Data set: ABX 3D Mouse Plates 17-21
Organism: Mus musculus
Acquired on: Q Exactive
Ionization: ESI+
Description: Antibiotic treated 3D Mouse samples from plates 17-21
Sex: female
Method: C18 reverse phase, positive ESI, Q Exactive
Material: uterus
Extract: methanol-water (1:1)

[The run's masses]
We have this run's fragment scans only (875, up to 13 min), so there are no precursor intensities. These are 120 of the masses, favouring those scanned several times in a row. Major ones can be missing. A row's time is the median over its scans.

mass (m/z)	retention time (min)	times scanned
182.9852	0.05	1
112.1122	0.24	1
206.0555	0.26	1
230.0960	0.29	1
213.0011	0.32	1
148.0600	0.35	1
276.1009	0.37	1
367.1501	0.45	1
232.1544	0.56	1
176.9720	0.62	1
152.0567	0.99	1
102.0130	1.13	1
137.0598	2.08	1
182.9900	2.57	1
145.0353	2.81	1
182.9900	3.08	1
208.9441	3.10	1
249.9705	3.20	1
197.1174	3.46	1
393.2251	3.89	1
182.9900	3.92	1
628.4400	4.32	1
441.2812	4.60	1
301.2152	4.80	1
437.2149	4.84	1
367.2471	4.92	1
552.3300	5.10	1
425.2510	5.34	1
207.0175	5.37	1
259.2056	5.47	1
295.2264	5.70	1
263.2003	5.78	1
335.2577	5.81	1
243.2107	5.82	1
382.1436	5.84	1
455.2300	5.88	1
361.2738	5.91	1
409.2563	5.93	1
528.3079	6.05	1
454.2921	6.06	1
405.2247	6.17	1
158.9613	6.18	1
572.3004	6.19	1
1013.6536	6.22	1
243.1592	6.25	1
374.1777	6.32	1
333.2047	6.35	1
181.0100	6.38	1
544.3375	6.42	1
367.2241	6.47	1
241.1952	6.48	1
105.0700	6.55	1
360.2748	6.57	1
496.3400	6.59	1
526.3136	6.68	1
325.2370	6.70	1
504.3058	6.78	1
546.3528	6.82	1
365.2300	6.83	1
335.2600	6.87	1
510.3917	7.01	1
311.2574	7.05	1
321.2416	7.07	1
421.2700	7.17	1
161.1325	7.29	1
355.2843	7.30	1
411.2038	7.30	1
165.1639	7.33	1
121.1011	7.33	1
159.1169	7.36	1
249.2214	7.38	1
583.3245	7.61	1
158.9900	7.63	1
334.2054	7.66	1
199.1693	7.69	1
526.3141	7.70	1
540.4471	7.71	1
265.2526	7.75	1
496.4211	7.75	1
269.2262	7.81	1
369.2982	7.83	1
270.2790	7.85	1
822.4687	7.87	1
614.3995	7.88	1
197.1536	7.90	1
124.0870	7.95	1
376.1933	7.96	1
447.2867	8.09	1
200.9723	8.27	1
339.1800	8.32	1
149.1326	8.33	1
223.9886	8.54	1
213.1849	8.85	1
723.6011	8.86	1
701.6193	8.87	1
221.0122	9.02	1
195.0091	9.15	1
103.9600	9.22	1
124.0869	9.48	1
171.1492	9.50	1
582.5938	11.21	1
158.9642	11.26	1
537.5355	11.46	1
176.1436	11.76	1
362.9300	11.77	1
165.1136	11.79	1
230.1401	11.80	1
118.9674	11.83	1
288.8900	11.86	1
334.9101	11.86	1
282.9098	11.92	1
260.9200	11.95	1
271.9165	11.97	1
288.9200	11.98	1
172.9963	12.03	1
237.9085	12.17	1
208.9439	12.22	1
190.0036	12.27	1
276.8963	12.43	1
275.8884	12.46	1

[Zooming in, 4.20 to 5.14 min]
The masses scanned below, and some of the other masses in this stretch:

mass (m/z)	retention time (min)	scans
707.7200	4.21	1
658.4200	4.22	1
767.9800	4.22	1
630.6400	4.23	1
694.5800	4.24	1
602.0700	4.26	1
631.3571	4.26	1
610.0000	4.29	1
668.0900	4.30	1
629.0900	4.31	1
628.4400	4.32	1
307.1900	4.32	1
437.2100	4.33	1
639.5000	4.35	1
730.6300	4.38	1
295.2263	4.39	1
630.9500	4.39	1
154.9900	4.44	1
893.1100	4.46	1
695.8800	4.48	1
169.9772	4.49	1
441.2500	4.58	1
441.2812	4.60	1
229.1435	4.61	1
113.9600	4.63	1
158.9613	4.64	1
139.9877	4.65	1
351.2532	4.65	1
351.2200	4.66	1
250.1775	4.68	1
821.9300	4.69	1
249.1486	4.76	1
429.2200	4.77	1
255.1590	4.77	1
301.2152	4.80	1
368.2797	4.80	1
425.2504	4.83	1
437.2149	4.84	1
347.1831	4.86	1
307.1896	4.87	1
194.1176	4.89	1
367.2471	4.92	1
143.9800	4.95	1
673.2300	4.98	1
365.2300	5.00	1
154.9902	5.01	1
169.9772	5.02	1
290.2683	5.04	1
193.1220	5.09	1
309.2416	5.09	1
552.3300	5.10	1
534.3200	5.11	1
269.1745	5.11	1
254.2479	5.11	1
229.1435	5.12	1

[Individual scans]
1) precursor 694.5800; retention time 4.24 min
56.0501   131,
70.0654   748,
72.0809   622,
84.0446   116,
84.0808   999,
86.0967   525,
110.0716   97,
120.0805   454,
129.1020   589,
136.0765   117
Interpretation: Low-mass fragments fit 129.1020 C6H13N2O+, 120.0805 C8H10N+, 110.0716 C5H8N3+, 86.0967 C5H12N+, 84.0808 C5H10N+, 84.0446 C4H6NO+, 72.0809 C4H10N+, 70.0654 C4H8N+, 56.0501 C3H6N+. No formula scored well. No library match.

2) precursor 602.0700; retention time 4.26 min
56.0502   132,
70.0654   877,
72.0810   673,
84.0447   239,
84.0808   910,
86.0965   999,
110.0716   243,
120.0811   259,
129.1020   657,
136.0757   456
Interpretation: Low-mass fragments fit 136.0757 C8H10NO+, 129.1020 C6H13N2O+, 120.0811 C8H10N+, 110.0716 C5H8N3+, 86.0965 C5H12N+, 84.0808 C5H10N+, 84.0447 C4H6NO+, 72.0810 C4H10N+, 70.0654 C4H8N+. No formula scored well. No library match.

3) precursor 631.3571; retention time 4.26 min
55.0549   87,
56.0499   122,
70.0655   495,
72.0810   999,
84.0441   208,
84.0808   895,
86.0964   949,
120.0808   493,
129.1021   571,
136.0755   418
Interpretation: Low-mass fragments fit 136.0755 C8H10NO+, 129.1021 C6H13N2O+, 120.0808 C8H10N+, 86.0964 C5H12N+, 84.0808 C5H10N+, 84.0441 C4H6NO+, 72.0810 C4H10N+, 70.0655 C4H8N+, 56.0499 C3H6N+, 55.0549 C4H7+. No formula scored well. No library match.

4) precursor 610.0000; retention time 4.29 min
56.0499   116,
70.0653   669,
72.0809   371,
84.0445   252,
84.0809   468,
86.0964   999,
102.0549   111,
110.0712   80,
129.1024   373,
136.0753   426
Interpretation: Low-mass fragments fit 129.1024 C6H13N2O+, 110.0712 C5H8N3+, 102.0549 C4H8NO2+, 86.0964 C5H12N+, 84.0809 C5H10N+, 84.0445 C4H6NO+, 72.0809 C4H10N+, 70.0653 C4H8N+, 56.0499 C3H6N+. No formula scored well. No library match.

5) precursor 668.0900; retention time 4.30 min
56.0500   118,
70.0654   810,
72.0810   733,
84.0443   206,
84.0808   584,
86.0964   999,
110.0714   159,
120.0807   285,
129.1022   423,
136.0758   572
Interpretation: Low-mass fragments fit 136.0758 C8H10NO+, 129.1022 C6H13N2O+, 120.0807 C8H10N+, 110.0714 C5H8N3+, 86.0964 C5H12N+, 84.0808 C5H10N+, 84.0443 C4H6NO+, 72.0810 C4H10N+, 70.0654 C4H8N+, 56.0500 C3H6N+. Tentative formulas, best first: C18H26N3O24+, score 0.28. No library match.

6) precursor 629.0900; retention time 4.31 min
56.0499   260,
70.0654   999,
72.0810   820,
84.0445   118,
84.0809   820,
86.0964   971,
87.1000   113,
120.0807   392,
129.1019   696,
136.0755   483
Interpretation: Low-mass fragments fit 136.0755 C8H10NO+, 129.1019 C6H13N2O+, 120.0807 C8H10N+, 86.0964 C5H12N+, 84.0809 C5H10N+, 84.0445 C4H6NO+, 72.0810 C4H10N+, 70.0654 C4H8N+, 56.0499 C3H6N+. No formula scored well. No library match.

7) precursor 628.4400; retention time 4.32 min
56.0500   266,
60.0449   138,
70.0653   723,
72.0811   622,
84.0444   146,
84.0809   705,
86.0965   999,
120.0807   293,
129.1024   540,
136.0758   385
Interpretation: Low-mass fragments fit 136.0758 C8H10NO+, 129.1024 C6H13N2O+, 120.0807 C8H10N+, 86.0965 C5H12N+, 84.0809 C5H10N+, 84.0444 C4H6NO+, 72.0811 C4H10N+, 70.0653 C4H8N+, 60.0449 C2H6NO+, 56.0500 C3H6N+. No formula scored well. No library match.

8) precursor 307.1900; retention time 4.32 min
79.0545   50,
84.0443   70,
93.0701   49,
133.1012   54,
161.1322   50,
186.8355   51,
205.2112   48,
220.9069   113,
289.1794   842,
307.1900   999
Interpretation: Best ion formula, uncertain: C18H27O4+.
Assigned peaks: 307.1900 C18H27O4+ precursor; 289.1794 C18H25O3+ (loss of H2O); 161.1322 C12H17+; 133.1012 C10H13+; 93.0701 C7H9+; 79.0545 C6H7+

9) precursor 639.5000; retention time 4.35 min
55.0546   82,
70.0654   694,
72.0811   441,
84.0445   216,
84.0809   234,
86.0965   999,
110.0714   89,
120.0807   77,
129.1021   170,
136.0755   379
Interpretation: Low-mass fragments fit 136.0755 C8H10NO+, 129.1021 C6H13N2O+, 120.0807 C8H10N+, 110.0714 C5H8N3+, 86.0965 C5H12N+, 84.0809 C5H10N+, 84.0445 C4H6NO+, 72.0811 C4H10N+, 70.0654 C4H8N+, 55.0546 C4H7+. No formula scored well. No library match.

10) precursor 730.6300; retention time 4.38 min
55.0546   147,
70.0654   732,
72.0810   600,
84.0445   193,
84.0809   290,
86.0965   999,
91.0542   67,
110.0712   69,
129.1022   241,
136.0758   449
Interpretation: Low-mass fragments fit 136.0758 C8H10NO+, 129.1022 C6H13N2O+, 110.0712 C5H8N3+, 91.0542 C7H7+, 86.0965 C5H12N+, 84.0809 C5H10N+, 84.0445 C4H6NO+, 72.0810 C4H10N+, 70.0654 C4H8N+, 55.0546 C4H7+. Tentative formulas, best first: C41H84N3O7+, score 0.18. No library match.

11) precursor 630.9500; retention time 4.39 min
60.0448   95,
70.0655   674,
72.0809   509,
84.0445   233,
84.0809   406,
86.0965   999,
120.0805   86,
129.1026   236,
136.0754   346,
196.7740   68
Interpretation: Low-mass fragments fit 136.0754 C8H10NO+, 129.1026 C6H13N2O+, 120.0805 C8H10N+, 86.0965 C5H12N+, 84.0809 C5H10N+, 84.0445 C4H6NO+, 72.0809 C4H10N+, 70.0655 C4H8N+, 60.0448 C2H6NO+. No formula scored well. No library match.

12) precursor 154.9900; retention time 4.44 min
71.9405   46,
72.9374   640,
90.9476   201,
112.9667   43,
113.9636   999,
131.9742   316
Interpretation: Reads as inorganic or metal-containing ion.

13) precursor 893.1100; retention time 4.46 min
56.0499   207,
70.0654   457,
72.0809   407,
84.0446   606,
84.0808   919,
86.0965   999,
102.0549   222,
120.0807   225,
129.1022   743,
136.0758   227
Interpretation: Low-mass fragments fit 136.0758 C8H10NO+, 129.1022 C6H13N2O+, 120.0807 C8H10N+, 102.0549 C4H8NO2+, 86.0965 C5H12N+, 84.0808 C5H10N+, 84.0446 C4H6NO+, 72.0809 C4H10N+, 70.0654 C4H8N+, 56.0499 C3H6N+. No formula scored well. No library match.

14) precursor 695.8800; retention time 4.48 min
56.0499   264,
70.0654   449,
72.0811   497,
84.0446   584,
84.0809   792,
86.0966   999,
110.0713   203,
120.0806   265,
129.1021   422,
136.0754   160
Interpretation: Low-mass fragments fit 136.0754 C8H10NO+, 129.1021 C6H13N2O+, 120.0806 C8H10N+, 110.0713 C5H8N3+, 86.0966 C5H12N+, 84.0809 C5H10N+, 84.0446 C4H6NO+, 72.0811 C4H10N+, 70.0654 C4H8N+, 56.0499 C3H6N+. No formula scored well. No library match.

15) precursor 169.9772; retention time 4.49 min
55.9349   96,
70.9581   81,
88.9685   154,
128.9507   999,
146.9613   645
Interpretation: Reads as inorganic or metal-containing ion.

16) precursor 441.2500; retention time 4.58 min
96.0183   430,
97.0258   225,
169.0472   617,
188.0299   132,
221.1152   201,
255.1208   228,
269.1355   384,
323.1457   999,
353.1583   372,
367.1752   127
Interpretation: Best ion formula, uncertain: C24H33N4O4+. A better scan would help confirm this.

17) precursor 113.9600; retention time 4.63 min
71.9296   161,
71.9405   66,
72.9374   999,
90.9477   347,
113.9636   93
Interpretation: Reads as inorganic or metal-containing ion.

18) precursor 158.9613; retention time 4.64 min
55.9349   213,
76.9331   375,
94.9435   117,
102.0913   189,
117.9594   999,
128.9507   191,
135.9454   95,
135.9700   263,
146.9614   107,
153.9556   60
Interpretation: Reads as salt cluster ion.

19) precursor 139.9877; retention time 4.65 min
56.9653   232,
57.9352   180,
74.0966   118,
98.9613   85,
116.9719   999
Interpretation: Reads as inorganic or metal-containing ion.

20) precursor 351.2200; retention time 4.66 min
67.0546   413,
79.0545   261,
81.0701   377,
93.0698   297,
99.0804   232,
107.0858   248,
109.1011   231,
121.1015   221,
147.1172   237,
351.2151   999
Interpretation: Low-mass fragments fit 147.1172 C11H15+, 121.1015 C9H13+, 109.1011 C8H13+, 107.0858 C8H11+, 99.0804 C6H11O+, 93.0698 C7H9+, 81.0701 C6H9+, 79.0545 C6H7+, 67.0546 C5H7+. Tentative formulas, best first: C17H35O5S+, score 0.28; C20H32ClN2O+, score 0.14. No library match.

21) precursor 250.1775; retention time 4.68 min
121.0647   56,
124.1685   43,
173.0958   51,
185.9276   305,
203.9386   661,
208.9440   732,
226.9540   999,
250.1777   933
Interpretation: Reads as inorganic or metal-containing ion.

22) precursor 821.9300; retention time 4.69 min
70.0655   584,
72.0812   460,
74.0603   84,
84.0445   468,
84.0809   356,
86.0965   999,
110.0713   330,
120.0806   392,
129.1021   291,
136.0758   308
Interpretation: Low-mass fragments fit 136.0758 C8H10NO+, 129.1021 C6H13N2O+, 120.0806 C8H10N+, 110.0713 C5H8N3+, 86.0965 C5H12N+, 84.0809 C5H10N+, 84.0445 C4H6NO+, 74.0603 C3H8NO+, 72.0812 C4H10N+, 70.0655 C4H8N+. No formula scored well. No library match.

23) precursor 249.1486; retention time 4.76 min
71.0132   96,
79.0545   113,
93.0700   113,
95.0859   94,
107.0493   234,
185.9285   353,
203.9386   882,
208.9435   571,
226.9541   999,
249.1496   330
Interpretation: Ion formula C15H21O3+; adduct and structure open. A better scan would help confirm this. Some main peaks are unassigned, so the spectrum may be mixed.

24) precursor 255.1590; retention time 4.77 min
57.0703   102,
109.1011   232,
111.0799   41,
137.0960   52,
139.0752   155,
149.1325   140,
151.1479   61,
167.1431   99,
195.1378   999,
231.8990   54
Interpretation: Ion C14H23O4+, likely [M+H]+ of C14H22O4; structure open.
Assigned peaks: 195.1378 C12H19O2+ (loss of C2H4O2); 167.1431 C11H19O+ (loss of C3H4O3); 151.1479 C11H19+; 149.1325 C11H17+; 139.0752 C8H11O2+; 137.0960 C9H13O+; 111.0799 C7H11O+; 109.1011 C8H13+; 57.0703 C4H9+

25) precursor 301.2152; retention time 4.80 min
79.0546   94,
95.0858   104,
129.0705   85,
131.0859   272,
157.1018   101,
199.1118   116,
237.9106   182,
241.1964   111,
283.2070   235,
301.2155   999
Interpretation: Best ion formula, uncertain: C20H29O2+.
Assigned peaks: 301.2155 C20H29O2+ precursor; 199.1118 C14H15O+; 157.1018 C12H13+; 131.0859 C10H11+; 129.0705 C10H9+; 95.0858 C7H11+; 79.0546 C6H7+

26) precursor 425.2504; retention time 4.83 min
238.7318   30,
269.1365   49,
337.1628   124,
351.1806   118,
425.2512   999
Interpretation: Ion formula C21H38NaO7+; adduct and structure open. A better scan would help confirm this.
Assigned peaks: 425.2512 C21H38NaO7+ precursor; 337.1628 C16H26NaO6+ (loss of C5H12O); 269.1365 C12H22NaO5+

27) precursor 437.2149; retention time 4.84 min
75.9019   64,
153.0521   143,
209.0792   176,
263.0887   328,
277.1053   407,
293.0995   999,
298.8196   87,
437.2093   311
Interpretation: Best ion formula, uncertain: C21H34NaO8+.
Assigned peaks: 293.0995 C13H18NaO6+; 277.1053 C13H18NaO5+; 263.0887 C12H16NaO5+; 209.0792 C9H14NaO4+; 153.0521 C6H10NaO3+
Ranked candidates for C21H34O8 [M+Na]+: CCC(C)C(=O)OC1CCC2(C(=O)OC(CC(C)(C)O)C(C)(C)O)CC1OC2=O: 0.11; CCCCCCOC1C=C(COC(C)=O)C(=O)C2OC(C)(OC)C(C)(OC)OC12: 0.05; CCC(C)C(=O)OC1CC(C(=O)OC(CC(C)(C)O)C(C)(C)O)C2CC1OC2=O: 0.04; other: 0.80

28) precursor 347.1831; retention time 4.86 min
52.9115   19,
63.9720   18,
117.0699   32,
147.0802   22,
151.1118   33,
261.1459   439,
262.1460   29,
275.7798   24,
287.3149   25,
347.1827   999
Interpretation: Best ion formula, uncertain: C18H28NaO5+.
Assigned peaks: 347.1827 C18H28NaO5+ precursor; 261.1459 C14H22NaO3+ (loss of C4H6O2); 151.1118 C10H15O+; 147.0802 C10H11O+; 117.0699 C9H9+

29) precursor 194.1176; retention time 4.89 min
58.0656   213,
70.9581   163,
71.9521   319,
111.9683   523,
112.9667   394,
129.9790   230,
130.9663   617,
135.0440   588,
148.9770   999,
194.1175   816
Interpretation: Ion formula C11H16NO2+; adduct and structure open. Some main peaks are unassigned, so the spectrum may be mixed.

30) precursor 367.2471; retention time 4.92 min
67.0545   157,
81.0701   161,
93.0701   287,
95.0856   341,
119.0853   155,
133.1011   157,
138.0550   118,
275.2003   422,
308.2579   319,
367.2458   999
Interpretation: Low-mass fragments fit 138.0550 C7H8NO2+, 133.1011 C10H13+, 119.0853 C9H11+, 95.0856 C7H11+, 93.0701 C7H9+, 81.0701 C6H9+, 67.0545 C5H7+. No formula scored well. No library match.

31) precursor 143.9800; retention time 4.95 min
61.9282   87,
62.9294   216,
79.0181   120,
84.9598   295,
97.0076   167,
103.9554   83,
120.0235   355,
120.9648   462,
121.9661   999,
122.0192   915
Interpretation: Reads as inorganic or metal-containing ion.

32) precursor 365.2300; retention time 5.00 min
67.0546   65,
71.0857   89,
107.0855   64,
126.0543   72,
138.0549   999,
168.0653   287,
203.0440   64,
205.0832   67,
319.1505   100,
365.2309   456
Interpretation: Low-mass fragments fit 138.0549 C7H8NO2+, 107.0855 C8H11+, 71.0857 C5H11+, 67.0546 C5H7+. No formula scored well. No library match.

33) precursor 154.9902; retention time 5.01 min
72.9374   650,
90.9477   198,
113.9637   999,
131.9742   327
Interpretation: Reads as inorganic or metal-containing ion.

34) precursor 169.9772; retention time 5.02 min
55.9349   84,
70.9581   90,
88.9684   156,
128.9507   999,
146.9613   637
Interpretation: Reads as inorganic or metal-containing ion.

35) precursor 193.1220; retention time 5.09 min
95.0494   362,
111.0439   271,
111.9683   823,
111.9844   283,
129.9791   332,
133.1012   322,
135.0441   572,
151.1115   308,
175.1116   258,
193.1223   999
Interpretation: Ion formula C12H17O2+; adduct and structure open.
Assigned peaks: 193.1223 C12H17O2+ precursor; 175.1116 C12H15O+ (loss of H2O); 151.1115 C10H15O+ (loss of C2H2O); 135.0441 C8H7O2+ (loss of C4H10); 133.1012 C10H13+ (loss of C2H4O2); 111.0439 C6H7O2+ (loss of C6H10); 95.0494 C6H7O+ (loss of C6H10O)

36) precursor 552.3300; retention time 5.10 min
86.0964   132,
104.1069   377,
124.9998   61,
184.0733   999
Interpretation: A weak lead: LPC 18:2;O2, C26H50NO9P, [M+H]+.
Assigned peaks: 184.0733 C5H15NO4P+; 124.9998 C2H6O4P+; 104.1069 C5H14NO+; 86.0964 C5H12N+

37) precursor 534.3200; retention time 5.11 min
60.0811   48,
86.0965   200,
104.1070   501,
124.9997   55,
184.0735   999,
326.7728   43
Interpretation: Elutes with scan 36, and together they fit one molecule, C26H50NO9P, as [M+H]+ there and [M+H-H2O]+ here. Without that clue: Likely the lipid PC 18:2 (C26H48NO8P, [M+H]+).
Assigned peaks: 184.0735 C5H15NO4P+; 124.9997 C2H6O4P+; 104.1070 C5H14NO+; 86.0965 C5H12N+; 60.0811 C3H10N+

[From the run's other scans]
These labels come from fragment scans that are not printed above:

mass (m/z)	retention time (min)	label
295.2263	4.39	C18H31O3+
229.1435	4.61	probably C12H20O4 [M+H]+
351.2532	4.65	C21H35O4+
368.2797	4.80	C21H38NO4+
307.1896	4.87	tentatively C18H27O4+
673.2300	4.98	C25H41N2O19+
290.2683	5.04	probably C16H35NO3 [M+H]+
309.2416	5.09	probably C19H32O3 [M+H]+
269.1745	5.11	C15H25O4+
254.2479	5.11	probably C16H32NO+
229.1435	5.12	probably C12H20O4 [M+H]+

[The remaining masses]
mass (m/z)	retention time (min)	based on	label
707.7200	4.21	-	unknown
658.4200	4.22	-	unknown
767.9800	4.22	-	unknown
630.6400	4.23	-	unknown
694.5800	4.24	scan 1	unknown
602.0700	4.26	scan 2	unknown
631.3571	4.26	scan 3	unknown
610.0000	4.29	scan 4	unknown
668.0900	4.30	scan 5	unknown
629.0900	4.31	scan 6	unknown
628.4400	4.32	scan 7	unknown
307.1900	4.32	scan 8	tentatively C18H27O4+
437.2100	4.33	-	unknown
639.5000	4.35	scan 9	unknown
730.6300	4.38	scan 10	unknown
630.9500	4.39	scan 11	unknown
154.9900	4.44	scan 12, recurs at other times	probably an inorganic or metal-containing ion (perhaps background, or a peak's tail)
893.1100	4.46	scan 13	unknown
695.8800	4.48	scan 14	unknown
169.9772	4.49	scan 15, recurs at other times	probably an inorganic or metal-containing ion (perhaps background, or a peak's tail)
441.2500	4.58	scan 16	tentatively C24H33N4O4+
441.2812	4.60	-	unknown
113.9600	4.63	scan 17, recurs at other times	probably an inorganic or metal-containing ion (perhaps background, or a peak's tail)
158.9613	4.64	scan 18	probably a salt cluster ion
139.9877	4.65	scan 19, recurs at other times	probably an inorganic or metal-containing ion (perhaps background, or a peak's tail)
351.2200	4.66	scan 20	unknown
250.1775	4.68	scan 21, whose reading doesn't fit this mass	unknown
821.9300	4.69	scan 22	unknown
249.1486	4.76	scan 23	probably C15H21O3+ (the spectrum may be mixed)
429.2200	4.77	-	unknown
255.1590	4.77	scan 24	probably C14H22O4 [M+H]+
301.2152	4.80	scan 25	tentatively C20H29O2+
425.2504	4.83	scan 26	probably C21H38NaO7+
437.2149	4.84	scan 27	tentatively C21H34NaO8+
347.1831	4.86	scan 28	tentatively C18H28NaO5+
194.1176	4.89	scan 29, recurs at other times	probably C11H16NO2+ (the spectrum may be mixed) (perhaps background, or a peak's tail)
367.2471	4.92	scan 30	unknown
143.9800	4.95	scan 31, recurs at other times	probably an inorganic or metal-containing ion (perhaps background, or a peak's tail)
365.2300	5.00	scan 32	unknown
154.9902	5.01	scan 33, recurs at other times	probably an inorganic or metal-containing ion (perhaps background, or a peak's tail)
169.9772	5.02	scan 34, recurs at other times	probably an inorganic or metal-containing ion (perhaps background, or a peak's tail)
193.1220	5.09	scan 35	C12H17O2+
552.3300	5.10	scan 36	tentatively LPC 18:2;O2, C26H50NO9P [M+H]+
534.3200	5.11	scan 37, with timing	likely PC 18:2, C26H48NO8P [M+H]+, though it may just be [M+H-H2O]+ of the molecule that gives 552.3300 (tentatively LPC 18:2;O2)